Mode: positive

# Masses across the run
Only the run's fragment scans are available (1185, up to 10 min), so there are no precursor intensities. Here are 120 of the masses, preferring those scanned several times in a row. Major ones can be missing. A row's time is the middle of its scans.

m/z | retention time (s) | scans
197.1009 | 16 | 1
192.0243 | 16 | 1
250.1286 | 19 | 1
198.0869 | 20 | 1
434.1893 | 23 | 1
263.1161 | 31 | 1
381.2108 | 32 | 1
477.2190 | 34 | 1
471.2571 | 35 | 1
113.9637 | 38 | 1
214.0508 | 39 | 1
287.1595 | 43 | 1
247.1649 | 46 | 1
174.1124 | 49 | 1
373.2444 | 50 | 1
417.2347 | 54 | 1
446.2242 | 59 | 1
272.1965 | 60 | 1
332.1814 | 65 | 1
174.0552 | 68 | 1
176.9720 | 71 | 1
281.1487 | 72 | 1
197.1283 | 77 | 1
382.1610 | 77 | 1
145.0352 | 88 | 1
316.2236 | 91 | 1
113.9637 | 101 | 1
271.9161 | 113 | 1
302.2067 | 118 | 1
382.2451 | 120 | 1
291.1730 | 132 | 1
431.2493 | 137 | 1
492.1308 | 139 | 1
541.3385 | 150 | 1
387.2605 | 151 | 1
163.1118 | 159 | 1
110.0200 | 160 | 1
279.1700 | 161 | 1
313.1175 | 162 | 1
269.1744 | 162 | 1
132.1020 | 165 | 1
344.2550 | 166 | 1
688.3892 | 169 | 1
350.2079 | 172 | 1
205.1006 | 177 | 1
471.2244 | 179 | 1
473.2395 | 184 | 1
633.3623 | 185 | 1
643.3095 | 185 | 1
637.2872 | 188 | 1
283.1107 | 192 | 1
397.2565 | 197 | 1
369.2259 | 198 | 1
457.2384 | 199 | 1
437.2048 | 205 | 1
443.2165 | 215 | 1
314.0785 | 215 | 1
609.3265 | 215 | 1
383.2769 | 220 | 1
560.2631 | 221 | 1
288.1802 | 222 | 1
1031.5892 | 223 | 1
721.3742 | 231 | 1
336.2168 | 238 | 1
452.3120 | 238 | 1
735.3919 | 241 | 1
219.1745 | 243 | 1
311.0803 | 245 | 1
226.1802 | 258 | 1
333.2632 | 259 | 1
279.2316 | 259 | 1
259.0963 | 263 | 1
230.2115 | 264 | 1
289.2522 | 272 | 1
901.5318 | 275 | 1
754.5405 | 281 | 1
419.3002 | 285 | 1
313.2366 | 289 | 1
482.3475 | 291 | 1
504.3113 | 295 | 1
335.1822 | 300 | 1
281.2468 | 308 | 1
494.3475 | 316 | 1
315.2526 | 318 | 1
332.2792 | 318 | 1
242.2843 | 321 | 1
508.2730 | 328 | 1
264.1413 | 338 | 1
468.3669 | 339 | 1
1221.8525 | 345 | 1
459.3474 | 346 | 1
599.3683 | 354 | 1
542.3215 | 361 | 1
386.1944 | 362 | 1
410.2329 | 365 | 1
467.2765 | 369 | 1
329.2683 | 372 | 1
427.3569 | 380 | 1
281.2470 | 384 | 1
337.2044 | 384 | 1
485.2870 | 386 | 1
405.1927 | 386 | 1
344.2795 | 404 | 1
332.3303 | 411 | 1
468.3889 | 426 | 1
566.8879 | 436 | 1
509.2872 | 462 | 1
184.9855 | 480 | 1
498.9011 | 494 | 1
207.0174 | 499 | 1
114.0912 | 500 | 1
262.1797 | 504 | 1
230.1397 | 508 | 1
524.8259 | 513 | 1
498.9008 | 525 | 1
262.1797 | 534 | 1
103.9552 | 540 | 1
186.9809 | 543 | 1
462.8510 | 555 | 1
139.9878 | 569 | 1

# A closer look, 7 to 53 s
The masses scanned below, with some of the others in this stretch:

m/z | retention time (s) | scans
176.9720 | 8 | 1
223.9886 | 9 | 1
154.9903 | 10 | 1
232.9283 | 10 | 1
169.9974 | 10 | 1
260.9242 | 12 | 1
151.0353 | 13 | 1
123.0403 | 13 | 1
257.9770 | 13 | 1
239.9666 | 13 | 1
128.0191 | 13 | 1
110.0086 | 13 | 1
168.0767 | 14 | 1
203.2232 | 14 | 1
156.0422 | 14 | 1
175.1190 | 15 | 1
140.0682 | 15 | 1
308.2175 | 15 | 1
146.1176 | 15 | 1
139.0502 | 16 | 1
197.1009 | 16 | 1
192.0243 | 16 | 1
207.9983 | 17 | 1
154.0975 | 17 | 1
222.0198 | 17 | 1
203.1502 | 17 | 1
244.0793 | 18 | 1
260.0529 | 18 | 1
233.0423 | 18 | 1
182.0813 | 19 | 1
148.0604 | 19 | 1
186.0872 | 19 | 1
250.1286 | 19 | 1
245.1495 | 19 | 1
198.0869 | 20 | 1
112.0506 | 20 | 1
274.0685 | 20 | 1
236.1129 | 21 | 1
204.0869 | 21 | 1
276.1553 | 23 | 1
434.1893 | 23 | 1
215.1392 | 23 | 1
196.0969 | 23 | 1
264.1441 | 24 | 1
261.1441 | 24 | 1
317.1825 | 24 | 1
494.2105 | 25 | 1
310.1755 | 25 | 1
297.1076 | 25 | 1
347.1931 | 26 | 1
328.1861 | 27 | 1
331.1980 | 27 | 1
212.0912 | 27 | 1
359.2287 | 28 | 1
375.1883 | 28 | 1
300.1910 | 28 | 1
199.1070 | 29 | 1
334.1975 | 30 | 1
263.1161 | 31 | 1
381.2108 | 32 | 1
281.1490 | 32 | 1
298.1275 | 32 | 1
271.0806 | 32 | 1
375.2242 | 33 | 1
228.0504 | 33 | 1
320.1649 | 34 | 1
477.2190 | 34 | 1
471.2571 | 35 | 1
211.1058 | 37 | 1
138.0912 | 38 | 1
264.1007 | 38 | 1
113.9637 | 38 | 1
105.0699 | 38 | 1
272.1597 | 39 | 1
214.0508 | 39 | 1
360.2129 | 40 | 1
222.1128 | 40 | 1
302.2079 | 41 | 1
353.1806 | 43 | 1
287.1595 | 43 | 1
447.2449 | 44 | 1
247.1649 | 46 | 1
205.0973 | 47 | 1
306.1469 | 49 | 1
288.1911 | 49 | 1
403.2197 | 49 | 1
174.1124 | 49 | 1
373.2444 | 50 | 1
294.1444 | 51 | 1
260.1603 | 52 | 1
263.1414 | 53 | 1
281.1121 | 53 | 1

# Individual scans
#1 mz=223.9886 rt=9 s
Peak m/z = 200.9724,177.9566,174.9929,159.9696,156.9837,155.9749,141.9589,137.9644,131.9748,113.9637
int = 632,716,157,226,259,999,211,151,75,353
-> Likely inorganic or metal-containing ion.

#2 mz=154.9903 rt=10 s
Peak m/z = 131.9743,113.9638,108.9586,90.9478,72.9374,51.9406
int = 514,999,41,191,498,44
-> Likely inorganic or metal-containing ion.

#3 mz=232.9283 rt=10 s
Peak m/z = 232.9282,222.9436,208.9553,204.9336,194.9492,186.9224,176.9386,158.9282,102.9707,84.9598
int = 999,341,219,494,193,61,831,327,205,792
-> Likely inorganic or metal-containing ion.

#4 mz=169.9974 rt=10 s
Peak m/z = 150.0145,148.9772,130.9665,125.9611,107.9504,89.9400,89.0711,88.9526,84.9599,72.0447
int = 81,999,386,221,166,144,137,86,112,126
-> Likely inorganic or metal-containing ion.

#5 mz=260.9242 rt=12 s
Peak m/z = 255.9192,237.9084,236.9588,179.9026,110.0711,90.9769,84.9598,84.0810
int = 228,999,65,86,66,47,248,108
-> Likely inorganic or metal-containing ion.

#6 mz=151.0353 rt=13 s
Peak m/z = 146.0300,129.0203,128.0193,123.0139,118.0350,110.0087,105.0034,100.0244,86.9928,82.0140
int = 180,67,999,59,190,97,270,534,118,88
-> Probably not a sample metabolite as such: magnesium adduct ion, MgC5H7N2O2+.

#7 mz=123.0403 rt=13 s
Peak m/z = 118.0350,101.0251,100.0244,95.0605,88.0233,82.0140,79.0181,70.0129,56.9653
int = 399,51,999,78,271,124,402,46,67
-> Probably not a sample metabolite as such: magnesium adduct ion, MgC4H7N2O+. This scan alone may not settle the call.

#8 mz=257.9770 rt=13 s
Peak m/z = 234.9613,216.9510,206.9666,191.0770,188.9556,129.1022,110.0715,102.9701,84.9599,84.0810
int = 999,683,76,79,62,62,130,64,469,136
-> Likely inorganic or metal-containing ion.

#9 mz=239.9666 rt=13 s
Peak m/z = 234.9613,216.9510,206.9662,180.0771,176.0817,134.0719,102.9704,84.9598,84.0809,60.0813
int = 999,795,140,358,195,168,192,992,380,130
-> Likely inorganic or metal-containing ion.

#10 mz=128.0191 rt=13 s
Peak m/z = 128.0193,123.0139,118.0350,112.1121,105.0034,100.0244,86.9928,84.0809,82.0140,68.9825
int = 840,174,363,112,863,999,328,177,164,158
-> Probably not a sample metabolite as such: magnesium adduct ion, MgC3H6NO3+.

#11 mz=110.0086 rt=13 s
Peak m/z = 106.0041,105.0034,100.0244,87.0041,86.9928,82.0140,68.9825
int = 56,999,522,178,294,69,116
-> Probably not a sample metabolite as such: magnesium adduct ion, MgC3H4NO2+.

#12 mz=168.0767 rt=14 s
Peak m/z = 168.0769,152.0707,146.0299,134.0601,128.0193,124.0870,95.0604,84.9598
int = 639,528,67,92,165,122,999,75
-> Likely Spinacine, O=C(O)C1Cc2[nH]cnc2CN1 (C7H9N3O2, [M+H]+). Class: Carboxylic acids and derivatives.
Structure candidates for C7H9N3O2 [M+H]+, most likely first: Spinacine, O=C(O)C1Cc2[nH]cnc2CN1: 86%; none of these: 14%
Peaks: 168.0769 = C7H10N3O2+ (precursor); 124.0870 = C6H10N3+ (loss of CO2); 95.0604 = C5H7N2+ (loss of C2H3NO2)

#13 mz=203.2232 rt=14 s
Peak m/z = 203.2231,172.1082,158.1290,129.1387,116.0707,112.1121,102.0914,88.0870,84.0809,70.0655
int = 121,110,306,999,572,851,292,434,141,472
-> Likely Spermine, NCCCNCCCCNCCCN (C10H26N4, [M+H]+).
Structure candidates for C10H26N4 [M+H]+, most likely first: Spermine, NCCCNCCCCNCCCN: 84%; none of these: 16%
Peaks: 203.2231 = C10H27N4+ (precursor); 129.1387 = C7H17N2+ (*CCCCNCCCN); 88.0870 = C3H10N3+ (loss of C7H17N); 84.0809 = C5H10N+; 70.0655 = C4H8N+

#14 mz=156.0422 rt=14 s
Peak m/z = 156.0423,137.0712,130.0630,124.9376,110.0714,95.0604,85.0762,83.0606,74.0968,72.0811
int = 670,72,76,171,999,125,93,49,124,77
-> Likely inorganic or metal-containing ion. This scan alone may not settle the call.

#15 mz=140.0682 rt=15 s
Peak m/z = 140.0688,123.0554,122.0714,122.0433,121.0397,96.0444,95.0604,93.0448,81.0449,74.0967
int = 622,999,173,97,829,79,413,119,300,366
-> Low-mass fragments fit 96.0444 C5H6NO+, 95.0604 C5H7N2+, 93.0448 C5H5N2+, 81.0449 C4H5N2+. No confident formula. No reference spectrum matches.

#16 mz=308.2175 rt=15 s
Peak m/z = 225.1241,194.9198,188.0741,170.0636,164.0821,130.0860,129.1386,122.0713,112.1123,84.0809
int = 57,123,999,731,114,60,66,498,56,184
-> The ion is C13H30N3O5+. This scan alone may not settle the call. Much of the strong signal is not assigned to this ion.

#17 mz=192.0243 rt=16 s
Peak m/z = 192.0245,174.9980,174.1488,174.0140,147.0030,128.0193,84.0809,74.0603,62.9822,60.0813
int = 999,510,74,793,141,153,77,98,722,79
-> Neutral losses: NH3 to 174.9980, H2O to 174.0140, CH3NO to 147.0030, C5H7NO3 to 62.9822. No confident formula. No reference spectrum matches.

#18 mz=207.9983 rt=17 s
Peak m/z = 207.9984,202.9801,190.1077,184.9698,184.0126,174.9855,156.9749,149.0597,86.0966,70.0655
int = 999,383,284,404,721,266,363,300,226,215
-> Tentative composition C5H8KNNaO4+. Another ion of the same compound would help confirm this. Much of the strong signal is not assigned to this ion.

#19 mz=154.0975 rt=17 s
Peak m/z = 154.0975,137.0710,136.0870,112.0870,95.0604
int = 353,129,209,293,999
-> Likely N-Acetylhistamine, CC(=O)NCCc1c[nH]cn1 (C7H11N3O, [M+H]+).
Structure candidates for C7H11N3O [M+H]+, most likely first: N-Acetylhistamine, CC(=O)NCCc1c[nH]cn1: 87%; none of these: 13%
Peaks: 154.0975 = C7H12N3O+ (precursor); 137.0710 = C7H9N2O+ (loss of NH3); 136.0870 = C7H10N3+ (loss of H2O); 112.0870 = C5H10N3+ (loss of C2H2O); 95.0604 = C5H7N2+ (*CCc1c[nH]cn1)

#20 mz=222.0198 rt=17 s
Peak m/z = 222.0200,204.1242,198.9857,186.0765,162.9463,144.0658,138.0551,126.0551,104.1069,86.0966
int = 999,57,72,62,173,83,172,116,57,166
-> Tentative composition C5H13KNO4S+. This spectrum alone may not be enough to confirm it.

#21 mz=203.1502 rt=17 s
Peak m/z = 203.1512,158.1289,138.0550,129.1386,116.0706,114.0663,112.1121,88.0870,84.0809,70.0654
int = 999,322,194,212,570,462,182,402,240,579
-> Likely formula C8H18N4O2 ([M+H]+, ion C8H19N4O2+). Class: Carboxylic acids and derivatives.
Structure candidates for C8H18N4O2 [M+H]+, most likely first: Symmetric dimethylarginine, CN=C(NC)NCCCC(N)C(=O)O: 11%; none of these: 89%
Peaks: 203.1512 = C8H19N4O2+ (precursor); 158.1289 = C7H16N3O+ (loss of CH3NO); 129.1386 = C7H17N2+ (loss of CH2N2O2); 116.0706 = C5H10NO2+ (loss of C3H9N3); 114.0663 = C4H8N3O+ (loss of C4H11NO); 112.1121 = C7H14N+ (loss of CH5N3O2); 88.0870 = C3H10N3+ (loss of C5H9NO2); 84.0809 = C5H10N+ (loss of C3H9N3O2); 70.0654 = C4H8N+ (loss of C4H11N3O2)

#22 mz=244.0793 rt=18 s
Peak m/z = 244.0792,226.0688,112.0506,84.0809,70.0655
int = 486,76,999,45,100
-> Likely formula C8H15NO6 ([M+Na]+, ion C8H15NNaO6+).

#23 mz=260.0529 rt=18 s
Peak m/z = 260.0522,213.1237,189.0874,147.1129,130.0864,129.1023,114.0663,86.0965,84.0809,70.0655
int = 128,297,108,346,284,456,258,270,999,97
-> Appears at about the same time as scan 22, and the two masses fit one molecule, C8H15NO6, as [M+Na]+ there and [M+K]+ here. That would make the ion C8H15KNO6+.
Peaks: 260.0522 = C8H15KNO6+ (precursor); 130.0864 = C6H12NO2+ (loss of C2H3KO4); 86.0965 = C5H12N+ (loss of C3H3KO6); 84.0809 = C5H10N+ (loss of C3H5KO6); 70.0655 = C4H8N+ (loss of C4H7KO6)

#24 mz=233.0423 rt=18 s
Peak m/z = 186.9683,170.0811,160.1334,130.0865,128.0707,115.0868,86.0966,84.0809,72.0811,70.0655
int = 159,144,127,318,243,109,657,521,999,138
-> Low-mass fragments fit 128.0707 C6H10NO2+, 84.0809 C5H10N+, 72.0811 C4H10N+, 70.0655 C4H8N+. No confident formula. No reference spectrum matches.

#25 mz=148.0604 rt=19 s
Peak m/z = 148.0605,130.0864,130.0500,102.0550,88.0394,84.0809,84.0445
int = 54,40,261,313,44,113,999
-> [M+H]+ of glutamic acid (C5H9NO4); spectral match. NC(CCC(=O)O)C(=O)O.
Peaks: 148.0605 = C5H10NO4+ (precursor); 130.0500 = C5H8NO3+ (loss of H2O); 102.0550 = C4H8NO2+ (loss of CH2O2); 84.0445 = C4H6NO+ (loss of CH2O2 + H2O)

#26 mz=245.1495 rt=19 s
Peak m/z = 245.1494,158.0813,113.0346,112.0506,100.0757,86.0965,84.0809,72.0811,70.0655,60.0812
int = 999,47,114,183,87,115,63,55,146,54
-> The ion is C11H21N2O4+.
Peaks: 245.1494 = C11H21N2O4+ (precursor); 158.0813 = C7H12NO3+ (loss of C4H9NO); 113.0346 = C4H5N2O2+ (loss of C7H16O2); 100.0757 = C5H10NO+ (loss of C6H11NO3); 86.0965 = C5H12N+ (loss of C6H9NO4); 84.0809 = C5H10N+ (loss of C6H11NO4); 72.0811 = C4H10N+ (loss of C7H11NO4); 70.0655 = C4H8N+ (loss of C7H13NO4); 60.0812 = C3H10N+ (loss of C8H11NO4)

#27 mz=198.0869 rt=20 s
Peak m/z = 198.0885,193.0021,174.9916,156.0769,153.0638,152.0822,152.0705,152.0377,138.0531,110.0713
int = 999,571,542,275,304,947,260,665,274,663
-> Tentatively N-Acetylhistidine, CC(=O)NC(Cc1cnc[nH]1)C(=O)O (C8H11N3O3, [M+H]+).

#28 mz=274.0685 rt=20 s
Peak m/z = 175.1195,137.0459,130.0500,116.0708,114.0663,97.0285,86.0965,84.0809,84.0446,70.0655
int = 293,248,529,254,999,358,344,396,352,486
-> Likely formula C9H17NO6 ([M+K]+, ion C9H17KNO6+). Another ion of the same compound would help confirm this.
Peaks: 130.0500 = C5H8NO3+ (loss of C4H9KO3); 97.0285 = C5H5O2+; 86.0965 = C5H12N+ (loss of C4H5KO6); 84.0809 = C5H10N+ (loss of C4H7KO6); 84.0446 = C4H6NO+ (loss of C5H11KO5); 70.0655 = C4H8N+

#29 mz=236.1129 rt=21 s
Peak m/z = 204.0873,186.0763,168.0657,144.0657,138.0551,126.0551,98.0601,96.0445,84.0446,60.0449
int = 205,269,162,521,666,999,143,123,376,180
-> Comes out with scan 28, and together they fit one molecule, C9H17NO6, as [M+K]+ there and [M+H]+ here. Likely Methyl 2-acetamido-2-deoxy-glucopyranoside, COC1OC(CO)C(O)C(O)C1NC(C)=O or a close isomer (C9H17NO6, [M+H]+). Class: Organooxygen compounds.
Structure candidates for C9H17NO6 [M+H]+, most likely first: Methyl 2-acetamido-2-deoxy-glucopyranoside, COC1OC(CO)C(O)C(O)C1NC(C)=O: 29%; COC1OC(CO)C(O)C(NC(C)=O)C1O: 4%; COC1OC(C(O)CO)C(O)C1NC(C)=O: 3%; none of these: 64%
Peaks: 204.0873 = C8H14NO5+ (loss of CH4O); 186.0763 = C8H12NO4+; 168.0657 = C8H10NO3+; 144.0657 = C6H10NO3+ (loss of C3H8O3); 138.0551 = C7H8NO2+; 126.0551 = C6H8NO2+; 98.0601 = C5H8NO+ (loss of C4H10O5); 96.0445 = C5H6NO+; 84.0446 = C4H6NO+ (loss of C5H12O5); 60.0449 = C2H6NO+ (loss of C7H12O5)

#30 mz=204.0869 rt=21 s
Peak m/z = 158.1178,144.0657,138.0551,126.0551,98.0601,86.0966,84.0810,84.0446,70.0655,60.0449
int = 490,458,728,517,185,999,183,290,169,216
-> The ion is C8H14NO5+. This scan alone may not settle the call.
Peaks: 144.0657 = C6H10NO3+ (loss of C2H4O2); 138.0551 = C7H8NO2+; 126.0551 = C6H8NO2+ (loss of C2H6O3); 98.0601 = C5H8NO+ (loss of C3H6O4); 86.0966 = C5H12N+ (loss of C3H2O5); 84.0810 = C5H10N+ (loss of C3H4O5); 84.0446 = C4H6NO+ (loss of C4H8O4); 70.0655 = C4H8N+ (loss of C4H6O5); 60.0449 = C2H6NO+ (loss of C6H8O4)

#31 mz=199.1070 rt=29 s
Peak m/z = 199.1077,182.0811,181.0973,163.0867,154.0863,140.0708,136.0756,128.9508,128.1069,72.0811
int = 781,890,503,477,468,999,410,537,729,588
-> The ion is C9H15N2O3+.
Peaks: 199.1077 = C9H15N2O3+ (precursor); 182.0811 = C9H12NO3+ (loss of NH3); 181.0973 = C9H13N2O2+ (loss of H2O); 163.0867 = C9H11N2O+ (loss of 2 H2O); 154.0863 = C8H12NO2+ (loss of CH3NO); 140.0708 = C7H10NO2+ (loss of C2H5NO); 136.0756 = C8H10NO+ (loss of CH5NO2); 128.1069 = C7H14NO+ (loss of C2HNO2); 72.0811 = C4H10N+ (loss of C5H5NO3)

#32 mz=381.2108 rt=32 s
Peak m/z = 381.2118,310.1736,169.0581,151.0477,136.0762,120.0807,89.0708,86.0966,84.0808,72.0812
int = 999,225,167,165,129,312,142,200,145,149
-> Likely formula C16H30N4O5 ([M+Na]+, ion C16H30N4NaO5+). Another ion of the same compound would help confirm this.
Peaks: 381.2118 = C16H30N4NaO5+ (precursor); 310.1736 = C13H25N3NaO4+ (loss of C3H5NO); 169.0581 = C5H10N2NaO3+; 151.0477 = C5H8N2NaO2+; 136.0762 = C8H10NO+; 120.0807 = C8H10N+; 89.0708 = C3H9N2O+; 86.0966 = C5H12N+; 84.0808 = C5H10N+; 72.0812 = C4H10N+

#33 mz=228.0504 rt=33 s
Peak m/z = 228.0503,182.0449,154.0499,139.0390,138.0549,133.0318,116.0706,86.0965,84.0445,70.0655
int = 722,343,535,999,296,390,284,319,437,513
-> Tentative composition C9H10NO6+.
Peaks: 228.0503 = C9H10NO6+ (precursor); 182.0449 = C8H8NO4+ (loss of CH2O2); 154.0499 = C7H8NO3+ (loss of C2H2O3); 139.0390 = C7H7O3+ (loss of C2H3NO3); 138.0549 = C7H8NO2+ (loss of C2H2O4); 84.0445 = C4H6NO+ (loss of C5H4O5)

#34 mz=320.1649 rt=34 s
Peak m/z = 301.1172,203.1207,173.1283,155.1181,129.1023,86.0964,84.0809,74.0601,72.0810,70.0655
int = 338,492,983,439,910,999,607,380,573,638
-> Likely formula C13H25N3O4S ([M+H]+, ion C13H26N3O4S+). This scan alone may not settle the call.
Peaks: 203.1207 = C9H19N2OS+ (loss of C4H7NO3); 173.1283 = C8H17N2O2+ (loss of C5H9NO2S); 155.1181 = C8H15N2O+ (loss of C5H11NO3S); 129.1023 = C6H13N2O+ (loss of C7H13NO3S); 86.0964 = C5H12N+; 84.0809 = C5H10N+; 74.0601 = C3H8NO+; 72.0810 = C4H10N+; 70.0655 = C4H8N+

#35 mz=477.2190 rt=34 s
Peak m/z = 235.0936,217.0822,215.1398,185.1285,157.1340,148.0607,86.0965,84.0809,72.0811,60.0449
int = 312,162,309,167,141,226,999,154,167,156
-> Low-mass fragments fit 157.1340 C8H17N2O+, 86.0965 C5H12N+, 84.0809 C5H10N+, 72.0811 C4H10N+, 60.0449 C2H6NO+. No confident formula. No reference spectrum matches.

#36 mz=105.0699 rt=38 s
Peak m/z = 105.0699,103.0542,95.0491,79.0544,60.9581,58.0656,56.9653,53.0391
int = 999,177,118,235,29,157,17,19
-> The ion is C8H9+.

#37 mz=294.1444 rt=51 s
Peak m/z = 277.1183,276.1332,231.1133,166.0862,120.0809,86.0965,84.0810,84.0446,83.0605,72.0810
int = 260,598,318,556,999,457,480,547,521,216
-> [M+H]+ of C14H19N3O4; a weak lead is Gln-Phe, NC(=O)CCC(N)C(=O)NC(Cc1ccccc1)C(=O)O or something close to it.
Peaks: 277.1183 = C14H17N2O4+ (loss of NH3); 276.1332 = C14H18N3O3+ (loss of H2O); 231.1133 = C13H15N2O2+ (loss of CH5NO2); 166.0862 = C9H12NO2+ (loss of C5H8N2O2); 120.0809 = C8H10N+ (loss of C6H10N2O4); 86.0965 = C5H12N+; 84.0810 = C5H10N+; 84.0446 = C4H6NO+; 83.0605 = C4H7N2+; 72.0810 = C4H10N+

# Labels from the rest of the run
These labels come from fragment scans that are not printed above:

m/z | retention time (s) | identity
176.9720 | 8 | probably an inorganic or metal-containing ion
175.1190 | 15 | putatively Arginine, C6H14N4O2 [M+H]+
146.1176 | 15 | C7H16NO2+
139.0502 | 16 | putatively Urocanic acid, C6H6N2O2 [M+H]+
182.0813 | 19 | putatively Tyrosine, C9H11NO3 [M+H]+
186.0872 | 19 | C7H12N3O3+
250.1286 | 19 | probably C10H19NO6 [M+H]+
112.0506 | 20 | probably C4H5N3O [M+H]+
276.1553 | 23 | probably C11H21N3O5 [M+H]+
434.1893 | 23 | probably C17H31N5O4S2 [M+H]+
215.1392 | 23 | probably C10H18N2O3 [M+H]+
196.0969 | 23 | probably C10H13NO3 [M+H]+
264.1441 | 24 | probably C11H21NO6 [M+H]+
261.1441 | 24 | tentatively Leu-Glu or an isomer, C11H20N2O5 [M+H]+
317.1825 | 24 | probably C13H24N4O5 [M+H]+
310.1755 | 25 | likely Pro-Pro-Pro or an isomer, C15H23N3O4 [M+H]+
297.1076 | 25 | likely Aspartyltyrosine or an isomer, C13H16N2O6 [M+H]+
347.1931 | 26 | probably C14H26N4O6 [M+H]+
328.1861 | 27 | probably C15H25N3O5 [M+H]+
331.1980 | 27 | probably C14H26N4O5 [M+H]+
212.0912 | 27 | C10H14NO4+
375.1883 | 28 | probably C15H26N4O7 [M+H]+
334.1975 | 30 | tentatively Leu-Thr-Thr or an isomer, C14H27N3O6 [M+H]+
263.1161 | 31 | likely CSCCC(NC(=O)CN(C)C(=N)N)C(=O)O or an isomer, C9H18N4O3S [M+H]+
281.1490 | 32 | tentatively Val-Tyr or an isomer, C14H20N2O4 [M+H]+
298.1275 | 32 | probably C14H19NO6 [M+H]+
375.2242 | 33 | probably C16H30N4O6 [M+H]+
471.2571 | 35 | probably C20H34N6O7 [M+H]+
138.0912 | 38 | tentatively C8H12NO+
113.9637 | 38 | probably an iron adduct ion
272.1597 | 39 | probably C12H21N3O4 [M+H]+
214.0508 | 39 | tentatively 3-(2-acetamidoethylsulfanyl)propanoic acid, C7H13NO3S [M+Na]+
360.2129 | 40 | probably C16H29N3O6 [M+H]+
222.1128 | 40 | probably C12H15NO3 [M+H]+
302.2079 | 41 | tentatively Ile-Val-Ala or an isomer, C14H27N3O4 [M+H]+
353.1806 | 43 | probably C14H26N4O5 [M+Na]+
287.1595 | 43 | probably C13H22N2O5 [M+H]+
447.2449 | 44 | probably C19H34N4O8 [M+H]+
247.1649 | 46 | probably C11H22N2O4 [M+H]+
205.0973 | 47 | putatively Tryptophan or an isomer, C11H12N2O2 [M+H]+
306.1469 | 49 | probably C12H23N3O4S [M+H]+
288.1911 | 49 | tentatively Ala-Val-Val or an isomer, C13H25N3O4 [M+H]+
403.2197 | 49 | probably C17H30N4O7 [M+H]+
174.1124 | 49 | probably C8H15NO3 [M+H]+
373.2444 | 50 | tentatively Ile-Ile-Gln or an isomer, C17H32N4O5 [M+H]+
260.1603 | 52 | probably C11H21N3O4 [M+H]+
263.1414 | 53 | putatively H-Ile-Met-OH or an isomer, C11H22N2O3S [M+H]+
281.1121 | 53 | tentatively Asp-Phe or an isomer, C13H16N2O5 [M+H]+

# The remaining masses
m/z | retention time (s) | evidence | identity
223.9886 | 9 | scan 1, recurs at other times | probably an inorganic or metal-containing ion (perhaps background, or a peak's tail)
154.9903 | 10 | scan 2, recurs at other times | probably an inorganic or metal-containing ion (perhaps background, or a peak's tail)
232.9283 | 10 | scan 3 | probably an inorganic or metal-containing ion
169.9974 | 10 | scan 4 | probably an inorganic or metal-containing ion
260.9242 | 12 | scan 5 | probably an inorganic or metal-containing ion
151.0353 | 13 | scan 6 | probably a magnesium adduct ion
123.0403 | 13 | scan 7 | probably a magnesium adduct ion
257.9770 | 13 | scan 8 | probably an inorganic or metal-containing ion
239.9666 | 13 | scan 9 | probably an inorganic or metal-containing ion
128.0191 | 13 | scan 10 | probably a magnesium adduct ion
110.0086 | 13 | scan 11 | probably a magnesium adduct ion
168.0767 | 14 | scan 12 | likely Spinacine, C7H9N3O2 [M+H]+
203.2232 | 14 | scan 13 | likely Spermine, C10H26N4 [M+H]+
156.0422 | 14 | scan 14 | probably an inorganic or metal-containing ion
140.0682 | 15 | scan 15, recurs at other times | no label (perhaps background, or a peak's tail)
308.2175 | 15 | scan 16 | probably C13H30N3O5+ (the spectrum may be mixed)
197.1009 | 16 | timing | probably [M+Na]+ of the molecule that gives 175.1190 (putatively Arginine)
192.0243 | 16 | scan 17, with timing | probably [M+2Na-H]+ of the molecule that gives 148.0604 (putatively glutamic acid)
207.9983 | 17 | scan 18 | tentatively C5H8KNNaO4+ (the spectrum may be mixed)
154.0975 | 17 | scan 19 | likely N-Acetylhistamine, C7H11N3O [M+H]+
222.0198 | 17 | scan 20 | tentatively C5H13KNO4S+
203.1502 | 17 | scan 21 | probably C8H18N4O2 [M+H]+
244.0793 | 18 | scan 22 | probably C8H15NO6 [M+Na]+
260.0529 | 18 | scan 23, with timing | probably [M+K]+ of the molecule that gives 244.0793 (C8H15NO6)
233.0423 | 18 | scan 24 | no label
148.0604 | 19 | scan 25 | putatively glutamic acid, C5H9NO4 [M+H]+
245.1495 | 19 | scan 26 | C11H21N2O4+
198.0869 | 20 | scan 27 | tentatively N-Acetylhistidine, C8H11N3O3 [M+H]+
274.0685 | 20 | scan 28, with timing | probably [M+K]+ of the molecule that gives 236.1129 (likely Methyl 2-acetamido-2-deoxy-glucopyranoside or an isomer)
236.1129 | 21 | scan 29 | likely Methyl 2-acetamido-2-deoxy-glucopyranoside or an isomer, C9H17NO6 [M+H]+
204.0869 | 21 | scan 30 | probably C8H14NO5+
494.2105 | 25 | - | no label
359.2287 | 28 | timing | probably [M+H]+ of the molecule that gives 381.2108 (C16H30N4O5)
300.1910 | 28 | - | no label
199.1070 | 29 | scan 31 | C9H15N2O3+
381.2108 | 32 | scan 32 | probably C16H30N4O5 [M+Na]+
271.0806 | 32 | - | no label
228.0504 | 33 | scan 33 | tentatively C9H10NO6+
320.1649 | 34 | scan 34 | probably C13H25N3O4S [M+H]+
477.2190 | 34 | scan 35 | no label
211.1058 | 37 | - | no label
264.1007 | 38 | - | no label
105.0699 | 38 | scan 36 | probably C8H9+
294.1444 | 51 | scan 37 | tentatively Gln-Phe or an isomer, C14H19N3O4 [M+H]+

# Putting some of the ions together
- At 15 s, 2 masses probably come from one molecule, putatively Arginine (C6H14N4O2): 175.1190 [M+H]+ and 197.1009 [M+Na]+.
- At 18 s, 2 masses probably come from one molecule, C8H15NO6: 244.0793 [M+Na]+ and 260.0529 [M+K]+.
- At 19 s, 2 masses probably come from one molecule, putatively glutamic acid (C5H9NO4): 148.0604 [M+H]+ and 192.0243 [M+2Na-H]+.
- At 21 s, 2 masses probably come from one molecule, likely Methyl 2-acetamido-2-deoxy-glucopyranoside or an isomer (C9H17NO6): 236.1129 [M+H]+ and 274.0685 [M+K]+.
- At 32 s, 2 masses probably come from one molecule, C16H30N4O5: 381.2108 [M+Na]+ and 359.2287 [M+H]+.